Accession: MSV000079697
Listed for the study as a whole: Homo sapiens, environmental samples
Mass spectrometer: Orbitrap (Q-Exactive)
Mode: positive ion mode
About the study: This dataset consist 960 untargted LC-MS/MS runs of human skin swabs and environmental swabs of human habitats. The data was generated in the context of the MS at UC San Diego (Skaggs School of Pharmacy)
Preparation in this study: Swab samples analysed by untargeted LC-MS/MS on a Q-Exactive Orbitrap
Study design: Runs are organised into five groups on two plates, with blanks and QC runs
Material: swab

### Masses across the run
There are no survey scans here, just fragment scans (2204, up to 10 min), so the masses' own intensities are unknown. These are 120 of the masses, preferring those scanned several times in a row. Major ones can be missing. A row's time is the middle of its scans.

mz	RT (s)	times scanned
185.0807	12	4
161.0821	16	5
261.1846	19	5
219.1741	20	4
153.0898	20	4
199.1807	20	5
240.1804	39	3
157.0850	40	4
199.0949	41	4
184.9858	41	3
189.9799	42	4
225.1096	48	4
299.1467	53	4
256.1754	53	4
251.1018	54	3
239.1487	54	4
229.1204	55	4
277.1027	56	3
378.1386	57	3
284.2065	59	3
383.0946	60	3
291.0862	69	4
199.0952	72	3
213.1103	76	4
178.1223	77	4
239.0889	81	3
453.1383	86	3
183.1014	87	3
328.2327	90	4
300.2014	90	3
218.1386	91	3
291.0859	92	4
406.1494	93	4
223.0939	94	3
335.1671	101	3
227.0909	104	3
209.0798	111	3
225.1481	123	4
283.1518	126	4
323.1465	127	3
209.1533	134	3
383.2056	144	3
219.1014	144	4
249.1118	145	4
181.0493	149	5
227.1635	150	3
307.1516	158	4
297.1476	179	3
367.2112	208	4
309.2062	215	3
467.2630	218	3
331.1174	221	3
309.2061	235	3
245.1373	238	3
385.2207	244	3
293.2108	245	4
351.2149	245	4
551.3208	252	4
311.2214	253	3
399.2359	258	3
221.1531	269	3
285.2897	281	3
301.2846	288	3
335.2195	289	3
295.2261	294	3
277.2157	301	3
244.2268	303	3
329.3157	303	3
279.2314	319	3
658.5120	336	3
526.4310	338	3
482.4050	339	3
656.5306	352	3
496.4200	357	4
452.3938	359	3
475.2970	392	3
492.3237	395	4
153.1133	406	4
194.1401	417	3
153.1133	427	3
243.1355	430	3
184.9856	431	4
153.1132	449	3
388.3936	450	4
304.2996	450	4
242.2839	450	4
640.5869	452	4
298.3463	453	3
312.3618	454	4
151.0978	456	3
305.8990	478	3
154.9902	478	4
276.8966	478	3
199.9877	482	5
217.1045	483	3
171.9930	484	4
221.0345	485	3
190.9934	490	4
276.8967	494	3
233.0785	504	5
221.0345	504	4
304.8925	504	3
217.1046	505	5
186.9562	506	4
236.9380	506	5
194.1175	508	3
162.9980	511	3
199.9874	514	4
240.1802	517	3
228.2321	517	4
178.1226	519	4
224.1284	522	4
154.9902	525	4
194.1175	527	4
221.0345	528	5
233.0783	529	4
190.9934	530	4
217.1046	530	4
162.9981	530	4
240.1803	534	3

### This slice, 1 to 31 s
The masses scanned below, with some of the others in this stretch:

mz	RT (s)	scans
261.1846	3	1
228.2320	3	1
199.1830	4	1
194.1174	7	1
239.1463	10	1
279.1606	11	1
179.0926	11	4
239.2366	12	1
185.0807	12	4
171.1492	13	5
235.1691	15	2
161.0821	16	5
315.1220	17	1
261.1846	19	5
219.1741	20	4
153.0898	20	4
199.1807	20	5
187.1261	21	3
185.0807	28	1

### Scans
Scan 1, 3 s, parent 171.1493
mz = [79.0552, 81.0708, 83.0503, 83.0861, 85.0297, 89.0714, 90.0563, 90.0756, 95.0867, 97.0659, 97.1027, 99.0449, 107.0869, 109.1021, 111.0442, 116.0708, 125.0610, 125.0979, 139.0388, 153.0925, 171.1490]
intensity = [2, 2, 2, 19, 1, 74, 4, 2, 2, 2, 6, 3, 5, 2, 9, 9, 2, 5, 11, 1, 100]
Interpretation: Ion C9H19N2O+, likely [M+H]+ of C9H18N2O; structure open.
Possible structures for C9H18N2O [M+H]+ (probability):
  3-Cyclohexyl-1,1-dimethylurea, CN(C)C(=O)NC1CCCCC1 (0.25)
  1-Cyclohexyl-3-ethylurea, CCNC(=O)NC1CCCCC1 (0.05)
  something else (0.70)
Peak formulas, by exact mass:
  m/z 171.1490 C9H19N2O+ precursor
  m/z 89.0714 C3H9N2O+ loss of C6H10
  m/z 83.0861 C6H11+ loss of C3H8N2O

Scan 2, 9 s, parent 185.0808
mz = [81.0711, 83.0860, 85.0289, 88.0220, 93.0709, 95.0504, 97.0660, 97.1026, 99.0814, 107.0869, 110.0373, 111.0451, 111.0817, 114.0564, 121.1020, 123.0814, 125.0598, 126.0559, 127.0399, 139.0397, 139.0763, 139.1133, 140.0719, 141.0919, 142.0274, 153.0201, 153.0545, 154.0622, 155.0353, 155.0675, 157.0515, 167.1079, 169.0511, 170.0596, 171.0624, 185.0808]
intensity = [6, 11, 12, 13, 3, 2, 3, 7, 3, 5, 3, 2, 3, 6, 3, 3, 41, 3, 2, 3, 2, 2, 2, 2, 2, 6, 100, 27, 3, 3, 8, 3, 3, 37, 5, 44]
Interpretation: Ion C9H13O4+, likely [M+H]+ of C9H12O4; structure open.
Peak formulas, by exact mass:
  m/z 185.0808 C9H13O4+ precursor
  m/z 154.0622 C8H10O3+•
  m/z 153.0545 C8H9O3+ loss of CH4O
  m/z 125.0598 C7H9O2+ loss of C2H4O2
  m/z 85.0289 C4H5O2+
  m/z 83.0860 C6H11+

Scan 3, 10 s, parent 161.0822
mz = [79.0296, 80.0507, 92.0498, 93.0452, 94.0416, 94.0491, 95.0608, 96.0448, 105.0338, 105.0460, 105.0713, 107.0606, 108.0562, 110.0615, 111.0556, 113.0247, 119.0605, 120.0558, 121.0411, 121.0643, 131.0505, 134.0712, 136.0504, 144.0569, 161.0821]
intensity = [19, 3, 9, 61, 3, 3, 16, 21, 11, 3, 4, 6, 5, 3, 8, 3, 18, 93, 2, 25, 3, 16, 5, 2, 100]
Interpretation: Ion formula C8H9N4+; adduct and structure open.
Peak formulas, by exact mass:
  m/z 161.0821 C8H9N4+ precursor
  m/z 134.0712 C7H8N3+ loss of HCN
  m/z 121.0643 C6H7N3+•
  m/z 120.0558 C6H6N3+ loss of C2H3N
  m/z 119.0605 C7H7N2+ loss of CH2N2
  m/z 108.0562 C5H6N3+ loss of C3H3N
  m/z 107.0606 C6H7N2+ loss of C2H2N2
  m/z 95.0608 C5H7N2+ loss of C3H2N2
  m/z 93.0452 C5H5N2+ loss of C3H4N2
  m/z 92.0498 C6H6N+ loss of C2H3N3
  m/z 79.0296 C4H3N2+ loss of C4H6N2

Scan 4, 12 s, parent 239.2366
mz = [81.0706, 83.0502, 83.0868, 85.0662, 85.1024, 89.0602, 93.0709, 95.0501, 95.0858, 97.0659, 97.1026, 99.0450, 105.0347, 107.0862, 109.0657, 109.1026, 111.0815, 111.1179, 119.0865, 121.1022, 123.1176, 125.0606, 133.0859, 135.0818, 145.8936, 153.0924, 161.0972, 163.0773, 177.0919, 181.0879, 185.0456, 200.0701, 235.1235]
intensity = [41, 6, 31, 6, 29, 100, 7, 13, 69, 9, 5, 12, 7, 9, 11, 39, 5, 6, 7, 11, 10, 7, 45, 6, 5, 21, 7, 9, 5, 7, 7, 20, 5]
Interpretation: Ion formula C16H31O+; adduct and structure open. This scan alone may not settle the call.

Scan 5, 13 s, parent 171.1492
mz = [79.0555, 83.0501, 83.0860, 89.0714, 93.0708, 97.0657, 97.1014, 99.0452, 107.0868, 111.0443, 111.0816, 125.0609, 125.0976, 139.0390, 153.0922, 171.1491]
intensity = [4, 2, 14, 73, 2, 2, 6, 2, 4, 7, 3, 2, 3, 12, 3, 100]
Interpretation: Ion C9H19N2O+, likely [M+H]+ of C9H18N2O; structure open.
Possible structures for C9H18N2O [M+H]+ (probability):
  3-Cyclohexyl-1,1-dimethylurea, CN(C)C(=O)NC1CCCCC1 (0.25)
  1-Cyclohexyl-3-ethylurea, CCNC(=O)NC1CCCCC1 (0.05)
  something else (0.70)
Peak formulas, by exact mass:
  m/z 171.1491 C9H19N2O+ precursor
  m/z 111.0816 C7H11O+ loss of C2H8N2
  m/z 97.1014 C7H13+ loss of C2H6N2O
  m/z 89.0714 C3H9N2O+ loss of C6H10
  m/z 83.0860 C6H11+ loss of C3H8N2O

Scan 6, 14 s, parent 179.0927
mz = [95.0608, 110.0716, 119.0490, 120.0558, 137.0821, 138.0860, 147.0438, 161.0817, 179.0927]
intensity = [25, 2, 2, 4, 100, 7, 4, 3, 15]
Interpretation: Ion formula C8H11N4O+; adduct and structure open.
Peak formulas, by exact mass:
  m/z 179.0927 C8H11N4O+ precursor
  m/z 137.0821 C6H9N4+ loss of C2H2O
  m/z 95.0608 C5H7N2+ loss of C3H4N2O

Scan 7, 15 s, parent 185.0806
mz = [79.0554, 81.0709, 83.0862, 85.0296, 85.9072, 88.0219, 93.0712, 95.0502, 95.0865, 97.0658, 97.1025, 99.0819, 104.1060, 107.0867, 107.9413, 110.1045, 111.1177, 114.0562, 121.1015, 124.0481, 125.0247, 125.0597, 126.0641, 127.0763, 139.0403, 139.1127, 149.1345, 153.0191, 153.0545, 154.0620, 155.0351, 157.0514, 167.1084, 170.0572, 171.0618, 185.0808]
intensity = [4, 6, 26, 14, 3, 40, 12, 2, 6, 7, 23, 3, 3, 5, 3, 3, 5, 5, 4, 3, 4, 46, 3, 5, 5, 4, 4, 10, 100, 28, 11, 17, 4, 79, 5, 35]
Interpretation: Ion C9H13O4+, likely [M+H]+ of C9H12O4; structure open. Likely class: Phenols.
Peak formulas, by exact mass:
  m/z 185.0808 C9H13O4+ precursor
  m/z 170.0572 C8H10O4+•
  m/z 155.0351 C7H7O4+ loss of C2H6
  m/z 154.0620 C8H10O3+•
  m/z 153.0545 C8H9O3+ loss of CH4O
  m/z 127.0763 C7H11O2+ loss of C2H2O2
  m/z 125.0597 C7H9O2+ loss of C2H4O2
  m/z 97.0658 C6H9O+ loss of C3H4O3
  m/z 95.0865 C7H11+ loss of C2H2O4
  m/z 83.0862 C6H11+
  m/z 81.0709 C6H9+

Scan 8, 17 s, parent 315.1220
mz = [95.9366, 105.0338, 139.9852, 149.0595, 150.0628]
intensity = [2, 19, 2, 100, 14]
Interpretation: [M+H]+ of C18H18O5; probably Diethylene glycol dibenzoate, O=C(OCCOCCOC(=O)c1ccccc1)c1ccccc1 or a near isomer.
Possible structures for C18H18O5 [M+H]+ (probability):
  Diethylene glycol dibenzoate, O=C(OCCOCCOC(=O)c1ccccc1)c1ccccc1 (0.42)
  something else (0.58)
Peak formulas, by exact mass:
  m/z 149.0595 C9H9O2+
  m/z 105.0338 C7H5O+

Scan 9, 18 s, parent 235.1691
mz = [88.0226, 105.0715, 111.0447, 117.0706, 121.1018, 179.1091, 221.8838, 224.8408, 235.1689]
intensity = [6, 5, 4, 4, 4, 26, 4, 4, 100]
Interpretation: Ion formula probably C15H23O2+.

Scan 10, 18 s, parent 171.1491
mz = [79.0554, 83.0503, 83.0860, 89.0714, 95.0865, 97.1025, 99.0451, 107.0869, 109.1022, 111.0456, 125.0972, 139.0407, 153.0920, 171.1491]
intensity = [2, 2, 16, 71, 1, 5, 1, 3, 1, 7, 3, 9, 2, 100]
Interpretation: Ion C9H19N2O+, likely [M+H]+ of C9H18N2O; structure open.
Possible structures for C9H18N2O [M+H]+ (probability):
  3-Cyclohexyl-1,1-dimethylurea, CN(C)C(=O)NC1CCCCC1 (0.25)
  1-Cyclohexyl-3-ethylurea, CCNC(=O)NC1CCCCC1 (0.05)
  something else (0.70)
Peak formulas, by exact mass:
  m/z 171.1491 C9H19N2O+ precursor
  m/z 125.0972 C8H13O+ loss of CH6N2
  m/z 89.0714 C3H9N2O+ loss of C6H10
  m/z 83.0860 C6H11+ loss of C3H8N2O

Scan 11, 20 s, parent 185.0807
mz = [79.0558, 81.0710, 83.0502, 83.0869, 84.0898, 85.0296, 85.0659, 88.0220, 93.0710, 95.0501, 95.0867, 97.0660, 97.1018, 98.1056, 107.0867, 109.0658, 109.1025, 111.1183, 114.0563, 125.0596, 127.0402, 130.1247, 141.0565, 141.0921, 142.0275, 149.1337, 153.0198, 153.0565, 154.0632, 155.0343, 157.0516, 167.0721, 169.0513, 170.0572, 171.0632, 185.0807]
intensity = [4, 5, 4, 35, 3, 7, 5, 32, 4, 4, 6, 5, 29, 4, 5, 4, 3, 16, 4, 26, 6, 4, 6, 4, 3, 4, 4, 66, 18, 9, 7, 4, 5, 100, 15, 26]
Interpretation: Ion C9H13O4+, likely [M+H]+ of C9H12O4; structure open. Likely class: Phenols.
Peak formulas, by exact mass:
  m/z 185.0807 C9H13O4+ precursor
  m/z 170.0572 C8H10O4+•
  m/z 155.0343 C7H7O4+ loss of C2H6
  m/z 154.0632 C8H10O3+•
  m/z 125.0596 C7H9O2+ loss of C2H4O2
  m/z 97.1018 C7H13+ loss of C2O4
  m/z 95.0501 C6H7O+ loss of C3H6O3
  m/z 85.0659 C5H9O+

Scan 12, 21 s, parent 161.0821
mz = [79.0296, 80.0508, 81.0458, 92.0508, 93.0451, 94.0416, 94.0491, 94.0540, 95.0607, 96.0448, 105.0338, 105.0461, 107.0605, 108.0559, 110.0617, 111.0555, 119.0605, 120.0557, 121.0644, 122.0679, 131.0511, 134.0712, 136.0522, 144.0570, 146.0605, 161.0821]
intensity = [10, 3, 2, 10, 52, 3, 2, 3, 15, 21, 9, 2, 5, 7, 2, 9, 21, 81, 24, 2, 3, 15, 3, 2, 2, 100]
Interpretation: Ion formula C8H9N4+; adduct and structure open.
Peak formulas, by exact mass:
  m/z 161.0821 C8H9N4+ precursor
  m/z 134.0712 C7H8N3+ loss of HCN
  m/z 121.0644 C6H7N3+•
  m/z 120.0557 C6H6N3+ loss of C2H3N
  m/z 119.0605 C7H7N2+ loss of CH2N2
  m/z 108.0559 C5H6N3+ loss of C3H3N
  m/z 107.0605 C6H7N2+ loss of C2H2N2
  m/z 95.0607 C5H7N2+ loss of C3H2N2
  m/z 93.0451 C5H5N2+ loss of C3H4N2
  m/z 79.0296 C4H3N2+ loss of C4H6N2

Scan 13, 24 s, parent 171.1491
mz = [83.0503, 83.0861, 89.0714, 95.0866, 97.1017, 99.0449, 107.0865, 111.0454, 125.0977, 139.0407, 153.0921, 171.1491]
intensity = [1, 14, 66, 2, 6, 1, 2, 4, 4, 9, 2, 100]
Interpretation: Ion C9H19N2O+, likely [M+H]+ of C9H18N2O; structure open.
Possible structures for C9H18N2O [M+H]+ (probability):
  3-Cyclohexyl-1,1-dimethylurea, CN(C)C(=O)NC1CCCCC1 (0.25)
  1-Cyclohexyl-3-ethylurea, CCNC(=O)NC1CCCCC1 (0.05)
  something else (0.70)
Peak formulas, by exact mass:
  m/z 171.1491 C9H19N2O+ precursor
  m/z 97.1017 C7H13+ loss of C2H6N2O
  m/z 89.0714 C3H9N2O+ loss of C6H10
  m/z 83.0861 C6H11+ loss of C3H8N2O

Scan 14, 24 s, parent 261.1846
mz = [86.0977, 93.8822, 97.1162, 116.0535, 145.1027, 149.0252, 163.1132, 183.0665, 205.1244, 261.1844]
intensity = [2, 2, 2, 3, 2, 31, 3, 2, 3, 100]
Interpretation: Ion formula probably C17H25O2+. This scan alone may not settle the call.

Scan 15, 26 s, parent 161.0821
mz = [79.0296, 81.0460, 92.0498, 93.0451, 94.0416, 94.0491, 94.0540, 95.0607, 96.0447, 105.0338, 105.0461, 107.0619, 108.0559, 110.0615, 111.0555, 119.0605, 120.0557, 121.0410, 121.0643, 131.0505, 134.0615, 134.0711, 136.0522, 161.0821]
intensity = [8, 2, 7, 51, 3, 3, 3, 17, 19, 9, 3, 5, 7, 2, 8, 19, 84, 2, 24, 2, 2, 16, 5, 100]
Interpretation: Ion formula C8H9N4+; adduct and structure open.
Peak formulas, by exact mass:
  m/z 161.0821 C8H9N4+ precursor
  m/z 134.0711 C7H8N3+ loss of HCN
  m/z 121.0643 C6H7N3+•
  m/z 120.0557 C6H6N3+ loss of C2H3N
  m/z 119.0605 C7H7N2+ loss of CH2N2
  m/z 108.0559 C5H6N3+ loss of C3H3N
  m/z 95.0607 C5H7N2+ loss of C3H2N2
  m/z 93.0451 C5H5N2+ loss of C3H4N2
  m/z 92.0498 C6H6N+ loss of C2H3N3
  m/z 79.0296 C4H3N2+ loss of C4H6N2

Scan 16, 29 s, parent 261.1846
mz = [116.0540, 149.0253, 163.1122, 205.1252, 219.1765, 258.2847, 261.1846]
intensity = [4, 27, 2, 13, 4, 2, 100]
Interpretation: Ion formula probably C17H25O2+. This spectrum alone may not be enough to confirm it.

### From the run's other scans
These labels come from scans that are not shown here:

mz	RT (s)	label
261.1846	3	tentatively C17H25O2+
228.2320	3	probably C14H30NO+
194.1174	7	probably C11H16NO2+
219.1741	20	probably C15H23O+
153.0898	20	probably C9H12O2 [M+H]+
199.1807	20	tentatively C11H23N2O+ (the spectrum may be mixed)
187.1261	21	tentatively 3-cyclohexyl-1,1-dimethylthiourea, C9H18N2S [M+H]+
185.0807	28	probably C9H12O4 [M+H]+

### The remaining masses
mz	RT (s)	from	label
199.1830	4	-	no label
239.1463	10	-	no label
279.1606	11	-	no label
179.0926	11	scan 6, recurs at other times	C8H11N4O+ (perhaps background, or a peak's tail)
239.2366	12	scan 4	probably C16H31O+
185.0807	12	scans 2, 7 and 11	probably C9H12O4 [M+H]+
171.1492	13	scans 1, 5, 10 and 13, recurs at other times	probably C9H18N2O [M+H]+ (perhaps background, or a peak's tail)
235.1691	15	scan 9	tentatively C15H23O2+
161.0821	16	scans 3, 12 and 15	C8H9N4+
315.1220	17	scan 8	likely Diethylene glycol dibenzoate or an isomer, C18H18O5 [M+H]+, usually a lab contaminant
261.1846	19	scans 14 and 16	tentatively C17H25O2+